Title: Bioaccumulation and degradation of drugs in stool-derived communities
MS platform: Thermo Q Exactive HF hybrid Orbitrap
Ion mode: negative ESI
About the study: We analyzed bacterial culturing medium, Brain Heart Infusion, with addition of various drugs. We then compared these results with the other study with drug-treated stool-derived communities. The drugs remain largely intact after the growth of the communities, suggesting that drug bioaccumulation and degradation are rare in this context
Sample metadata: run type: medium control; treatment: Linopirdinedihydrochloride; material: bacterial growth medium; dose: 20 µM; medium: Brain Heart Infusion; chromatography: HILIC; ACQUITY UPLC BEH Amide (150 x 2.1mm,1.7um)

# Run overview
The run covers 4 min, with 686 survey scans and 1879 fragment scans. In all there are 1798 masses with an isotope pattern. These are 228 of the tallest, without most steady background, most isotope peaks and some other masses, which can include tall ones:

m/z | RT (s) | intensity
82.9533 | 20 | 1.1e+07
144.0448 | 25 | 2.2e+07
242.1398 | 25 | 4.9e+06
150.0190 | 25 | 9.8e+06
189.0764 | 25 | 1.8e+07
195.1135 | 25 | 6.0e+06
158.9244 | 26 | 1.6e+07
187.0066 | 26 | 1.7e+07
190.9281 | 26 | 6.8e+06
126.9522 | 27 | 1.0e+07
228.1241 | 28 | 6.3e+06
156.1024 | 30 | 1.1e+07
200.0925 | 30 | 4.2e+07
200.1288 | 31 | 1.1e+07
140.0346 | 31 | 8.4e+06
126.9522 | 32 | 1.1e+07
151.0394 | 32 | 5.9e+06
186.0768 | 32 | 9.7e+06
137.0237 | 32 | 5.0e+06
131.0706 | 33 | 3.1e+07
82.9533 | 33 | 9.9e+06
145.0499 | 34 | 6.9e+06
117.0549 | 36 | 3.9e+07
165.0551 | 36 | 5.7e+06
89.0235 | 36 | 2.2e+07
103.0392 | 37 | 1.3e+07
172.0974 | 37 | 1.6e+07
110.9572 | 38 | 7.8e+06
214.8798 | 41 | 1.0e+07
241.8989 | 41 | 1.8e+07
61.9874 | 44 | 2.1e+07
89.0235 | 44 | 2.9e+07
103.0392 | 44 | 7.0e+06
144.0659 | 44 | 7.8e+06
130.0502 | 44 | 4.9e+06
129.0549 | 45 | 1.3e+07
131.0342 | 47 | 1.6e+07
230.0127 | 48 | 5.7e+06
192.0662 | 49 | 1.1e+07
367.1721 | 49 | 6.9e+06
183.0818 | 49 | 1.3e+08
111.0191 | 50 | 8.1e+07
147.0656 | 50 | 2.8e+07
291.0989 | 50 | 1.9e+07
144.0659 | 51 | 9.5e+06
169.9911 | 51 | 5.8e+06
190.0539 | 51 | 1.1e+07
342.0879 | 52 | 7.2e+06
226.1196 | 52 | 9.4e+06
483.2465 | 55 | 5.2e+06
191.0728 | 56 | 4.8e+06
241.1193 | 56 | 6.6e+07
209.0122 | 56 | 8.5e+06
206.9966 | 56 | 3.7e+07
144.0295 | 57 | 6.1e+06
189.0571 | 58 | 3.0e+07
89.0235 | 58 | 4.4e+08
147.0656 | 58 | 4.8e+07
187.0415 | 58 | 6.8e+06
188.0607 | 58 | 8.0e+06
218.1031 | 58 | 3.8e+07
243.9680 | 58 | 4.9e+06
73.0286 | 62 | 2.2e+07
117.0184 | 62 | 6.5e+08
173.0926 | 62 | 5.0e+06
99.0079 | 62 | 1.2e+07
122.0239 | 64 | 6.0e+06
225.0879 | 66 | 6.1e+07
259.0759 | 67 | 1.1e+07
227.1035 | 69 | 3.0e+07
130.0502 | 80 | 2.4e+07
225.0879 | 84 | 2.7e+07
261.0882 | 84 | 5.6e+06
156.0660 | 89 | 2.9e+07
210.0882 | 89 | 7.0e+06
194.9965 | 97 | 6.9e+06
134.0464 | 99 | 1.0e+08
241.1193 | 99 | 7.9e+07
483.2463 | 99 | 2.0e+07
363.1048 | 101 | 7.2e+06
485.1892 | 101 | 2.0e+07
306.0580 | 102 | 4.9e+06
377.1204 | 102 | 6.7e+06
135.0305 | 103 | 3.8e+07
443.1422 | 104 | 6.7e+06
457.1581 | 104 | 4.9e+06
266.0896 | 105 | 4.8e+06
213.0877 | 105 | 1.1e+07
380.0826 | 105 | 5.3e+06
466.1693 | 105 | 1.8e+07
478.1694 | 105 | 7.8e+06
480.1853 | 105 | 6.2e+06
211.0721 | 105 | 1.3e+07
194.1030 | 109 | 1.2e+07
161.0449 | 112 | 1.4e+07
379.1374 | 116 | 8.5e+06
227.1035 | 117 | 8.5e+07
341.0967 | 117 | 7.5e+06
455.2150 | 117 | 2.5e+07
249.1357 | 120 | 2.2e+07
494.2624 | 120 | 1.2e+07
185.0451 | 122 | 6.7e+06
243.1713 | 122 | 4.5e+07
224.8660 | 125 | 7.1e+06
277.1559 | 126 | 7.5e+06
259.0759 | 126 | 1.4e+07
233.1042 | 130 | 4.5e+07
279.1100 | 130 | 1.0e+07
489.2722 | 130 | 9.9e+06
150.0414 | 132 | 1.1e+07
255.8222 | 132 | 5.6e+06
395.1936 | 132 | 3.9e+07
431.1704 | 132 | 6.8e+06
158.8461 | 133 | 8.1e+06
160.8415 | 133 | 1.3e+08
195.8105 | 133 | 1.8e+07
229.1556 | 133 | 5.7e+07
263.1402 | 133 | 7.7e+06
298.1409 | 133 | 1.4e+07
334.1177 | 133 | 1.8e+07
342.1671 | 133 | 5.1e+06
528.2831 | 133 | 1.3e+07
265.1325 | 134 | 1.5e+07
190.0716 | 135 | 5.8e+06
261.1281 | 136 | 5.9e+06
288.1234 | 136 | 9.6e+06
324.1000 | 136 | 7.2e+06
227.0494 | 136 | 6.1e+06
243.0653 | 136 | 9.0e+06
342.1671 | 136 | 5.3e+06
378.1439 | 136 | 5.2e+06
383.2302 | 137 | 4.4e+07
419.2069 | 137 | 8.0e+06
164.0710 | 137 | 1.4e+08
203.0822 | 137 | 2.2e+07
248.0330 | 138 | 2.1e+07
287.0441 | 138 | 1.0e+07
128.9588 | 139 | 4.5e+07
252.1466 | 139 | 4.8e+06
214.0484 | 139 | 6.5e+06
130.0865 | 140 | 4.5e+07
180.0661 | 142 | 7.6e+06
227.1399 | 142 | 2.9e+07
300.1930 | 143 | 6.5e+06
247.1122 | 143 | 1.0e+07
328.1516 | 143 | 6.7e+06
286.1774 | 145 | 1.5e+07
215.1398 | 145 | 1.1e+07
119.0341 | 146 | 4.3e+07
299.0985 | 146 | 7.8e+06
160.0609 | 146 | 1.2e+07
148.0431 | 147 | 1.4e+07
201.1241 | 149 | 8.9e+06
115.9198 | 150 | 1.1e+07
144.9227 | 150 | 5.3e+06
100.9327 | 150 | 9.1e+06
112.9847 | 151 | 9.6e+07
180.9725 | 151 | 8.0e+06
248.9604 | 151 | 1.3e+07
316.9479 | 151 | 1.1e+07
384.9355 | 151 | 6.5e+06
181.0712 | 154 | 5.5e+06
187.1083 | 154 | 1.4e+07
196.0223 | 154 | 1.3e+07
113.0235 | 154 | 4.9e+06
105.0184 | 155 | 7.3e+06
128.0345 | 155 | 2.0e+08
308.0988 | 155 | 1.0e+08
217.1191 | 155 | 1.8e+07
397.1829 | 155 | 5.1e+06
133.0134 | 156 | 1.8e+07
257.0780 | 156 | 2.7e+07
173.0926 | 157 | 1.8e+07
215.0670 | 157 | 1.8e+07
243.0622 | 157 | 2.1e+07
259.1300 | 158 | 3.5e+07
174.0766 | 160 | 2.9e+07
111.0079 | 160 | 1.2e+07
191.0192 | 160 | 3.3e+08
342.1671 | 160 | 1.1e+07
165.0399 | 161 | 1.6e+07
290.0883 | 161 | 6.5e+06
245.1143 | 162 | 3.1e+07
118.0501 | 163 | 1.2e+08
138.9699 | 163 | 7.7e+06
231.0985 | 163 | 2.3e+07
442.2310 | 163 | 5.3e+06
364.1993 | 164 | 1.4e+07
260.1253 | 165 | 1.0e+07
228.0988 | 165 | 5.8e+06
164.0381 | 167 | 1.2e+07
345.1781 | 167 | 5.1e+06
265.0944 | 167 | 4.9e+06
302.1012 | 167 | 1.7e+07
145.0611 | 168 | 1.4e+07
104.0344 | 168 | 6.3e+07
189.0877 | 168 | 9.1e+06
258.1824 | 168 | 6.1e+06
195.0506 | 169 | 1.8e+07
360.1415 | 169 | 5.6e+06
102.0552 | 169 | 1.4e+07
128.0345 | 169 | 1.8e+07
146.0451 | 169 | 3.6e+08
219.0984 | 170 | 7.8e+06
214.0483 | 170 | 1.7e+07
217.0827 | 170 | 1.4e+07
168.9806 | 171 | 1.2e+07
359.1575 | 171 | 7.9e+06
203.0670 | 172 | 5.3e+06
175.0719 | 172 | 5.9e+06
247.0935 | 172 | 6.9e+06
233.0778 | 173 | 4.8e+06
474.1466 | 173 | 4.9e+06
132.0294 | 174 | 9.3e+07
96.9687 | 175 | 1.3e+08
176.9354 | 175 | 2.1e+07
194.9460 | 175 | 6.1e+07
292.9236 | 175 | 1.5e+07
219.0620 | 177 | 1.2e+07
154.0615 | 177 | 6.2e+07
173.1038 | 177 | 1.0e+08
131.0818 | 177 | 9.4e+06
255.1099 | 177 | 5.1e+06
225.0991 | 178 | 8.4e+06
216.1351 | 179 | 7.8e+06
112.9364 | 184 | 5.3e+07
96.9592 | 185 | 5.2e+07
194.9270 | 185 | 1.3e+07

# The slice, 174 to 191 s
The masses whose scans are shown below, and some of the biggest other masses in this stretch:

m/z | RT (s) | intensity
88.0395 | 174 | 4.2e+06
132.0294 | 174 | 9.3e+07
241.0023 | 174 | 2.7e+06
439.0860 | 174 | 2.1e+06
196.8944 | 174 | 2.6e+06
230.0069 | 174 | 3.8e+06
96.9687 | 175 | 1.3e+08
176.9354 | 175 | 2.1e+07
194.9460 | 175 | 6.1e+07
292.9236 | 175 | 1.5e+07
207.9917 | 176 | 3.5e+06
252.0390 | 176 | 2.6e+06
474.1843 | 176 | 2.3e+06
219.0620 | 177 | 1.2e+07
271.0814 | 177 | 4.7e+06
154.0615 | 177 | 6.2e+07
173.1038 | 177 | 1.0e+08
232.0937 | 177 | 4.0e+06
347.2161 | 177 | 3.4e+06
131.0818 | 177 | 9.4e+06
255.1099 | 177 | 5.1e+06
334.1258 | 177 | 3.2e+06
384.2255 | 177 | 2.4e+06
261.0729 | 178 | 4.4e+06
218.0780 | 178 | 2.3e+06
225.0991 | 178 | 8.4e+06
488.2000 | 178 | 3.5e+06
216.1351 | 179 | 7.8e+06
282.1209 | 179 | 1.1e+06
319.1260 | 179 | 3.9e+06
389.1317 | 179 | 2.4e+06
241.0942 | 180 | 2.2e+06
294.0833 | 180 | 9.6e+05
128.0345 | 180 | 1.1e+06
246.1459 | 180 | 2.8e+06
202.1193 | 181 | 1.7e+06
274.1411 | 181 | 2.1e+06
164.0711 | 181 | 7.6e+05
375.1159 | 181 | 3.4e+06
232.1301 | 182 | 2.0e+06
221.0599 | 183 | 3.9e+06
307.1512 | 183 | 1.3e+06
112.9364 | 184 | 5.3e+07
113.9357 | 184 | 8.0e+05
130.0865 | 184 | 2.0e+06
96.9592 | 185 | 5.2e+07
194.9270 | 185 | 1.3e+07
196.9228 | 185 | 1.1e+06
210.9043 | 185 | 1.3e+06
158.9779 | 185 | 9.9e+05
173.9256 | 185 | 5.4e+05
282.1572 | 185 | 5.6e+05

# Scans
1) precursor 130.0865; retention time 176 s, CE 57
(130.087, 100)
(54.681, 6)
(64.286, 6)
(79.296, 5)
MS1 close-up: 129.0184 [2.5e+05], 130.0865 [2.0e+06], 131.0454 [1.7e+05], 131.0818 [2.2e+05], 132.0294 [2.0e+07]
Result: Tentative composition C6H12NO2-. A better scan would help confirm this.

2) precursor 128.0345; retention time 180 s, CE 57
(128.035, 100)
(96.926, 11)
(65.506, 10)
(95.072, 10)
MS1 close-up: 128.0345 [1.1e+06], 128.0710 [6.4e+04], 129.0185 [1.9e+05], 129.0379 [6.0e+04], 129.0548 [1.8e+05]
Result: Ion formula C5H6NO3-; adduct and structure open. A better scan would help confirm this.

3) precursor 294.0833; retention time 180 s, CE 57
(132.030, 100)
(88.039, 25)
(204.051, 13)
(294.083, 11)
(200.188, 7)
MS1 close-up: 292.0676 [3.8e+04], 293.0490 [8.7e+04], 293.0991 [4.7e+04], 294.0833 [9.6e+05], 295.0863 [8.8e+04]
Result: [M-H]- of C10H17NO9; best candidate, uncertain: O=C(O)CC(NCC(=O)C(O)C(O)C(O)CO)C(=O)O. Confidence 0.52. Likely class: Carboxylic acids and derivatives.
Annotated peaks:
  88.039 C3H6NO2-
  132.030 C4H6NO4- (C6H10O5 lost)
  204.051 C7H10NO6- (C3H6O3 lost)
  294.083 precursor
Possible structures for C10H17NO9 [M-H]- (probability):
  O=C(O)CC(NCC(=O)C(O)C(O)C(O)CO)C(=O)O (0.52)
  O=C(O)CC(NCC1(O)OC(CO)C(O)C1O)C(=O)O (0.04)
  not listed (0.44)

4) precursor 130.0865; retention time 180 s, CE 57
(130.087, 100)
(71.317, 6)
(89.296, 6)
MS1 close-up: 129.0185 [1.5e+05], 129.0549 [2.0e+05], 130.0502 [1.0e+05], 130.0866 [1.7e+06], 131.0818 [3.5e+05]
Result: Tentative composition C6H12NO2-. A better scan would help confirm this.

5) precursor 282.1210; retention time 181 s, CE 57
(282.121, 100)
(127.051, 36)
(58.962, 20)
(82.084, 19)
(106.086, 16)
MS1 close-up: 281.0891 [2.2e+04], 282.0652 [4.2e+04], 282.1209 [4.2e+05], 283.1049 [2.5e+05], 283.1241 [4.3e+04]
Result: Ion C11H16N5O4-, likely [M-H]- of C11H17N5O4; structure open. A better scan would help confirm this. Confidence 0.74.
Annotated peaks:
  106.086 C4H12NO2- (C7H4N4O2 lost)
  127.051 C5H7N2O2- (C6H9N3O2 lost)
  282.121 precursor
Possible structures for C11H17N5O4 [M-H]- (probability):
  glutaminylhistidine, NC(=O)CCC(N)C(=O)NC(Cc1cnc[nH]1)C(=O)O (0.10)
  Histidylglutamine, NC(=O)CCC(NC(=O)C(N)Cc1c[nH]cn1)C(=O)O (0.04)
  not listed (0.86)

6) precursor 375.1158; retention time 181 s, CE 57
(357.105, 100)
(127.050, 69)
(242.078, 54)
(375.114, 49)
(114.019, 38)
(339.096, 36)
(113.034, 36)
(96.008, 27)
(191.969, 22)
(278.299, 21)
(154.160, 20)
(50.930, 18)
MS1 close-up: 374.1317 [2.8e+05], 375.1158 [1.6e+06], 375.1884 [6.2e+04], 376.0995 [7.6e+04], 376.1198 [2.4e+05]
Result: Likely Asp-Glu-Asn, NC(=O)CC(NC(=O)C(CCC(=O)O)NC(=O)C(N)CC(=O)O)C(=O)O or a close isomer (C13H20N4O9, [M-H]-). Confidence 0.71. Likely class: Polypeptides.
Annotated peaks:
  96.008 C4H2NO2-
  113.034 C4H5N2O2-
  114.019 C4H4NO3-
  127.050 C5H7N2O2-
  357.105 C13H17N4O8- (H2O lost)
  375.114 precursor

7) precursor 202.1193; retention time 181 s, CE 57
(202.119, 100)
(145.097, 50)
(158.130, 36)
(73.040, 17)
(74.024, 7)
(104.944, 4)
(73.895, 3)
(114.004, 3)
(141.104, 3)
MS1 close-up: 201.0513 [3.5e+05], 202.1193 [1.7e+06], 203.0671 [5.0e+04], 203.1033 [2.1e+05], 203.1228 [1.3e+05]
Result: Likely GK dipeptide, NCCCCC(NC(=O)CN)C(=O)O or a close isomer (C8H17N3O3, [M-H]-). Confidence 0.71.
Annotated peaks:
  73.040 C2H5N2O- (C6H11NO2 lost)
  74.024 C2H4NO2- (C6H12N2O lost)
  141.104 C7H13N2O- (CH3NO2 lost)
  145.097 C6H13N2O2- (C2H3NO lost)
  158.130 C7H16N3O- (CO2 lost)
  202.119 precursor

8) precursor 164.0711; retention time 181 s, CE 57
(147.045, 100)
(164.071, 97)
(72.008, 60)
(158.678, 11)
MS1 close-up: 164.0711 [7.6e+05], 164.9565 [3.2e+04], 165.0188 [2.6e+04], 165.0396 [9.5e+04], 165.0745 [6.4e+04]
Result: C9H11NO2, seen as [M-H]-; assigned to Phenylalanine, NC(Cc1ccccc1)C(=O)O. Confidence 0.97. Likely class: Carboxylic acids and derivatives.
Annotated peaks:
  72.008 C2H2NO2- (C7H8 lost)
  147.045 C9H7O2- (NH3 lost)
  164.071 precursor
Possible structures for C9H11NO2 [M-H]- (probability):
  Phenylalanine, NC(Cc1ccccc1)C(=O)O (0.97)
  not listed (0.03)

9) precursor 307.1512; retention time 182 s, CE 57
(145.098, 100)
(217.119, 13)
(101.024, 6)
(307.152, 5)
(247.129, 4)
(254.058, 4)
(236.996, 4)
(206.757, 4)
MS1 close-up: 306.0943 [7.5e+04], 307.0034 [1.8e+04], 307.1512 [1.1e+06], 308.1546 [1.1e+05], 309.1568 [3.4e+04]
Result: [M-H]- of C12H24N2O7, probably fructosyl-lysine, NC(CCCCNCC(=O)C(O)C(O)C(O)CO)C(=O)O. Confidence 0.85. Likely class: Carboxylic acids and derivatives.
Annotated peaks:
  101.024 C4H5O3-
  145.098 C6H13N2O2- (*NCCCCC(N)C(=O)O)
  217.119 C9H17N2O4- (*C(O)C(=O)CNCCCCC(N)C(=O)O)
  247.129 C10H19N2O5- (*C(O)C(O)C(=O)CNCCCCC(N)C(=O)O)
  307.152 precursor
Possible structures for C12H24N2O7 [M-H]- (probability):
  fructosyl-lysine, NC(CCCCNCC(=O)C(O)C(O)C(O)CO)C(=O)O (0.85)
  not listed (0.15)

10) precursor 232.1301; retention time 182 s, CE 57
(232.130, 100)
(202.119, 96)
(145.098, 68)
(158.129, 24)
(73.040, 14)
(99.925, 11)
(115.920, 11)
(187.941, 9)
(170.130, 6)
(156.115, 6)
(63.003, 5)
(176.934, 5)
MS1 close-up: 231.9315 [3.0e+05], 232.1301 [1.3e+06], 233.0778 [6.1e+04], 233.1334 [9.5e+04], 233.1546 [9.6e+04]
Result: Tentatively Seryl-lysine, NCCCCC(NC(=O)C(N)CO)C(=O)O or a related isomer (C9H19N3O4, [M-H]-). Confidence 0.69.
Annotated peaks:
  73.040 C2H5N2O- (C7H13NO3 lost)
  145.098 C6H13N2O2- (C3H5NO2 lost)
  158.129 C7H16N3O- (C2H2O3 lost)
  170.130 C8H16N3O- (CH2O3 lost)
  202.119 C8H16N3O3- (CH2O lost)
  232.130 precursor

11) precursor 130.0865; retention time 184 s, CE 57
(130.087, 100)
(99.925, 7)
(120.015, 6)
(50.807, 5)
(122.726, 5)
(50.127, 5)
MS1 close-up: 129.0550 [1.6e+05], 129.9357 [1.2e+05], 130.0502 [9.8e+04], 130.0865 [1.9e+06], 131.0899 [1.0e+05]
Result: Tentative composition C6H12NO2-. A better scan would help confirm this.

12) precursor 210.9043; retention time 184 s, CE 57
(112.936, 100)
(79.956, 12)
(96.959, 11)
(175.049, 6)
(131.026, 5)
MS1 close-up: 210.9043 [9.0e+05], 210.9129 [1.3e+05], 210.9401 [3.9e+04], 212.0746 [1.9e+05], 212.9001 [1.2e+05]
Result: Reads as inorganic or metal-containing ion. Confidence 0.80.

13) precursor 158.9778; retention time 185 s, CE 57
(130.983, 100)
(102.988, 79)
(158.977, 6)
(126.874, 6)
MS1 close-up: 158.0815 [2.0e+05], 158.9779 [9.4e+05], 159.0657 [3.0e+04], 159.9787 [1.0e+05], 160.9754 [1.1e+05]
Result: Reads as magnesium adduct ion (MgC3H3O6-). A better scan would help confirm this. Confidence 0.84.

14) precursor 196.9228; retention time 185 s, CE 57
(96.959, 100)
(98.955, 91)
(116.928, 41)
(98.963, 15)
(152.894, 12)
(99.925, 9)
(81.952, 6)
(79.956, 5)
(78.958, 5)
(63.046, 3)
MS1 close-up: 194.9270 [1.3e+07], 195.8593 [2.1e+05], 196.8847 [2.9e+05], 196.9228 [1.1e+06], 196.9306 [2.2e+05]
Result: Reads as inorganic or metal-containing ion. Confidence 0.80.

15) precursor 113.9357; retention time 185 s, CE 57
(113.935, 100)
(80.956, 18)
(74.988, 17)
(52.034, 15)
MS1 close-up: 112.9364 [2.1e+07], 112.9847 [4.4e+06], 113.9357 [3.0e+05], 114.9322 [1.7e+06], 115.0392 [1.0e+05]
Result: Reads as inorganic or metal-containing ion. A better scan would help confirm this. Confidence 0.77.

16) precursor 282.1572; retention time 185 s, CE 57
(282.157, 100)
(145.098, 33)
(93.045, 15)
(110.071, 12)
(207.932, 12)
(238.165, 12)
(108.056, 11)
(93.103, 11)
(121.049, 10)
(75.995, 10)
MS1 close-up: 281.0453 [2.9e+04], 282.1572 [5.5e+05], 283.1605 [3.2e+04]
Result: Tentative composition C12H20N5O3-. Confidence 0.63.
Annotated peaks:
  93.045 C5H5N2- (C7H15N3O3 lost)
  108.056 C5H6N3- (C7H14N2O3 lost)
  110.071 C5H8N3- (C7H12N2O3 lost)
  145.098 C6H13N2O2- (C6H7N3O lost)
  238.165 C11H20N5O- (CO2 lost)
  282.157 precursor
Possible structures for C12H21N5O3 [M-H]- (probability):
  Histidinyl-Lysine, NCCCCC(NC(=O)C(N)Cc1c[nH]cn1)C(=O)O (0.42)
  lysylhistidine, NCCCCC(N)C(=O)NC(Cc1cnc[nH]1)C(=O)O (0.05)
  cadralazine, CCOC(=O)NNc1ccc(N(CC)CC(C)O)nn1 (0.04)
  not listed (0.49)

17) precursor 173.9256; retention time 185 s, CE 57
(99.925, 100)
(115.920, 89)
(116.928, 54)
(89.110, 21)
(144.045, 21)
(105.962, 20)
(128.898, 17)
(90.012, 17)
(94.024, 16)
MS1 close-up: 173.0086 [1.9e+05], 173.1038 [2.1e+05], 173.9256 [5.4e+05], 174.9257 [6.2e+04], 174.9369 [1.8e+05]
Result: Reads as metal adduct ion. Confidence 0.86.

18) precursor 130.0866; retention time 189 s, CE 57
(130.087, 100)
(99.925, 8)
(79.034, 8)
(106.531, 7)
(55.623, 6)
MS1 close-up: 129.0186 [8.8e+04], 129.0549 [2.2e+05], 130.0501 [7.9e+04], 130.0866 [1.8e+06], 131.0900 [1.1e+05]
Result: Tentative composition C6H12NO2-. A better scan would help confirm this.

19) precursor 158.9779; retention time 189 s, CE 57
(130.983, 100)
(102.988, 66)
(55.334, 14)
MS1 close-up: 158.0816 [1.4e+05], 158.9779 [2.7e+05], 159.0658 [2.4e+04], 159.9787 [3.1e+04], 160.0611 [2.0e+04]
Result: Reads as magnesium adduct ion (MgC3H3O6-). Confidence 0.86.

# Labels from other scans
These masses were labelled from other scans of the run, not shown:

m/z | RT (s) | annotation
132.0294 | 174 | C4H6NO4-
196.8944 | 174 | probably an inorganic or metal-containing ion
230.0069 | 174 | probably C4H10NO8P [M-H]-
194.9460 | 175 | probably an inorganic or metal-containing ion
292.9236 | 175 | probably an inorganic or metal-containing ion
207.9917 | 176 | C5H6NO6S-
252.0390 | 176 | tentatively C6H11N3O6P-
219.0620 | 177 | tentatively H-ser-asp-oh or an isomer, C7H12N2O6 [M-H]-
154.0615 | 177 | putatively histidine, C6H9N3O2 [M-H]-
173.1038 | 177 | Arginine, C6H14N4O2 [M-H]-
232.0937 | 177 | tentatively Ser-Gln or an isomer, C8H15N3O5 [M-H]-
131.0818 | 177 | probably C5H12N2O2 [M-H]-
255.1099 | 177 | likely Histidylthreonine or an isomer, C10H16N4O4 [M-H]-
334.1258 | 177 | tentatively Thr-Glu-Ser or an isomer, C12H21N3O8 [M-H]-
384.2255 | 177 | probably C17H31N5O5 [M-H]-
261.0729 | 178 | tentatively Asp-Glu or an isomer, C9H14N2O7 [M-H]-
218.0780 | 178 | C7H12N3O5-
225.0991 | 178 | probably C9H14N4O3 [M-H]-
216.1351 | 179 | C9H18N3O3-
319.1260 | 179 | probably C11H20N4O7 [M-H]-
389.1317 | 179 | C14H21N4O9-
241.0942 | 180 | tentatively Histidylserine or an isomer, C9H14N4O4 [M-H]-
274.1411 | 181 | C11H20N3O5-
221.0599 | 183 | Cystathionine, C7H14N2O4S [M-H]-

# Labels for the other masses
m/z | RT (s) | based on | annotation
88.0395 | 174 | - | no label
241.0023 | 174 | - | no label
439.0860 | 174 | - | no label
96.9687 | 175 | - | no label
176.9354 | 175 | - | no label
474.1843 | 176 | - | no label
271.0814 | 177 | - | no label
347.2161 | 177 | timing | probably [2M-H]- of the molecule that gives 173.1038 (Arginine)
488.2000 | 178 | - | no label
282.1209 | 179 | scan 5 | probably C11H17N5O4 [M-H]-
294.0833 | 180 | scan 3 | tentatively O=C(O)CC(NCC(=O)C(O)C(O)C(O)CO)C(=O)O, C10H17NO9 [M-H]-
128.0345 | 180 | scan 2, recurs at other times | probably C5H6NO3- (perhaps background, or a peak's tail)
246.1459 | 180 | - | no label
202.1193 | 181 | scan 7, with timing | likely GK dipeptide or an isomer, C8H17N3O3 [M-H]-, though it may just be an in-source fragment of the molecule that gives 232.1301 (tentatively Seryl-lysine or an isomer)
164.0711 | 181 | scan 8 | Phenylalanine, C9H11NO2 [M-H]-
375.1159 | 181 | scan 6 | likely Asp-Glu-Asn or an isomer, C13H20N4O9 [M-H]-
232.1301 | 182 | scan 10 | tentatively Seryl-lysine or an isomer, C9H19N3O4 [M-H]-
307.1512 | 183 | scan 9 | likely fructosyl-lysine, C12H24N2O7 [M-H]-
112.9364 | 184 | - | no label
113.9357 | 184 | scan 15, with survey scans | probably an isotope peak of 112.9364
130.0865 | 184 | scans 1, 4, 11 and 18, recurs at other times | tentatively C6H12NO2- (perhaps background, or a peak's tail)
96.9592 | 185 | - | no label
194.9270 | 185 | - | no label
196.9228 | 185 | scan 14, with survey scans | probably an isotope peak of 194.9270
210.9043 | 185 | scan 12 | probably an inorganic or metal-containing ion
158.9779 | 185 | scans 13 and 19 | probably a magnesium adduct ion
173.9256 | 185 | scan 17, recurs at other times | probably a metal adduct ion (perhaps background, or a peak's tail)
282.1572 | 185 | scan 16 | tentatively C12H20N5O3-

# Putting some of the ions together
- At 177 s, 2 masses probably come from one molecule, Arginine (C6H14N4O2): 173.1038 [M-H]- and 347.2161 [2M-H]-.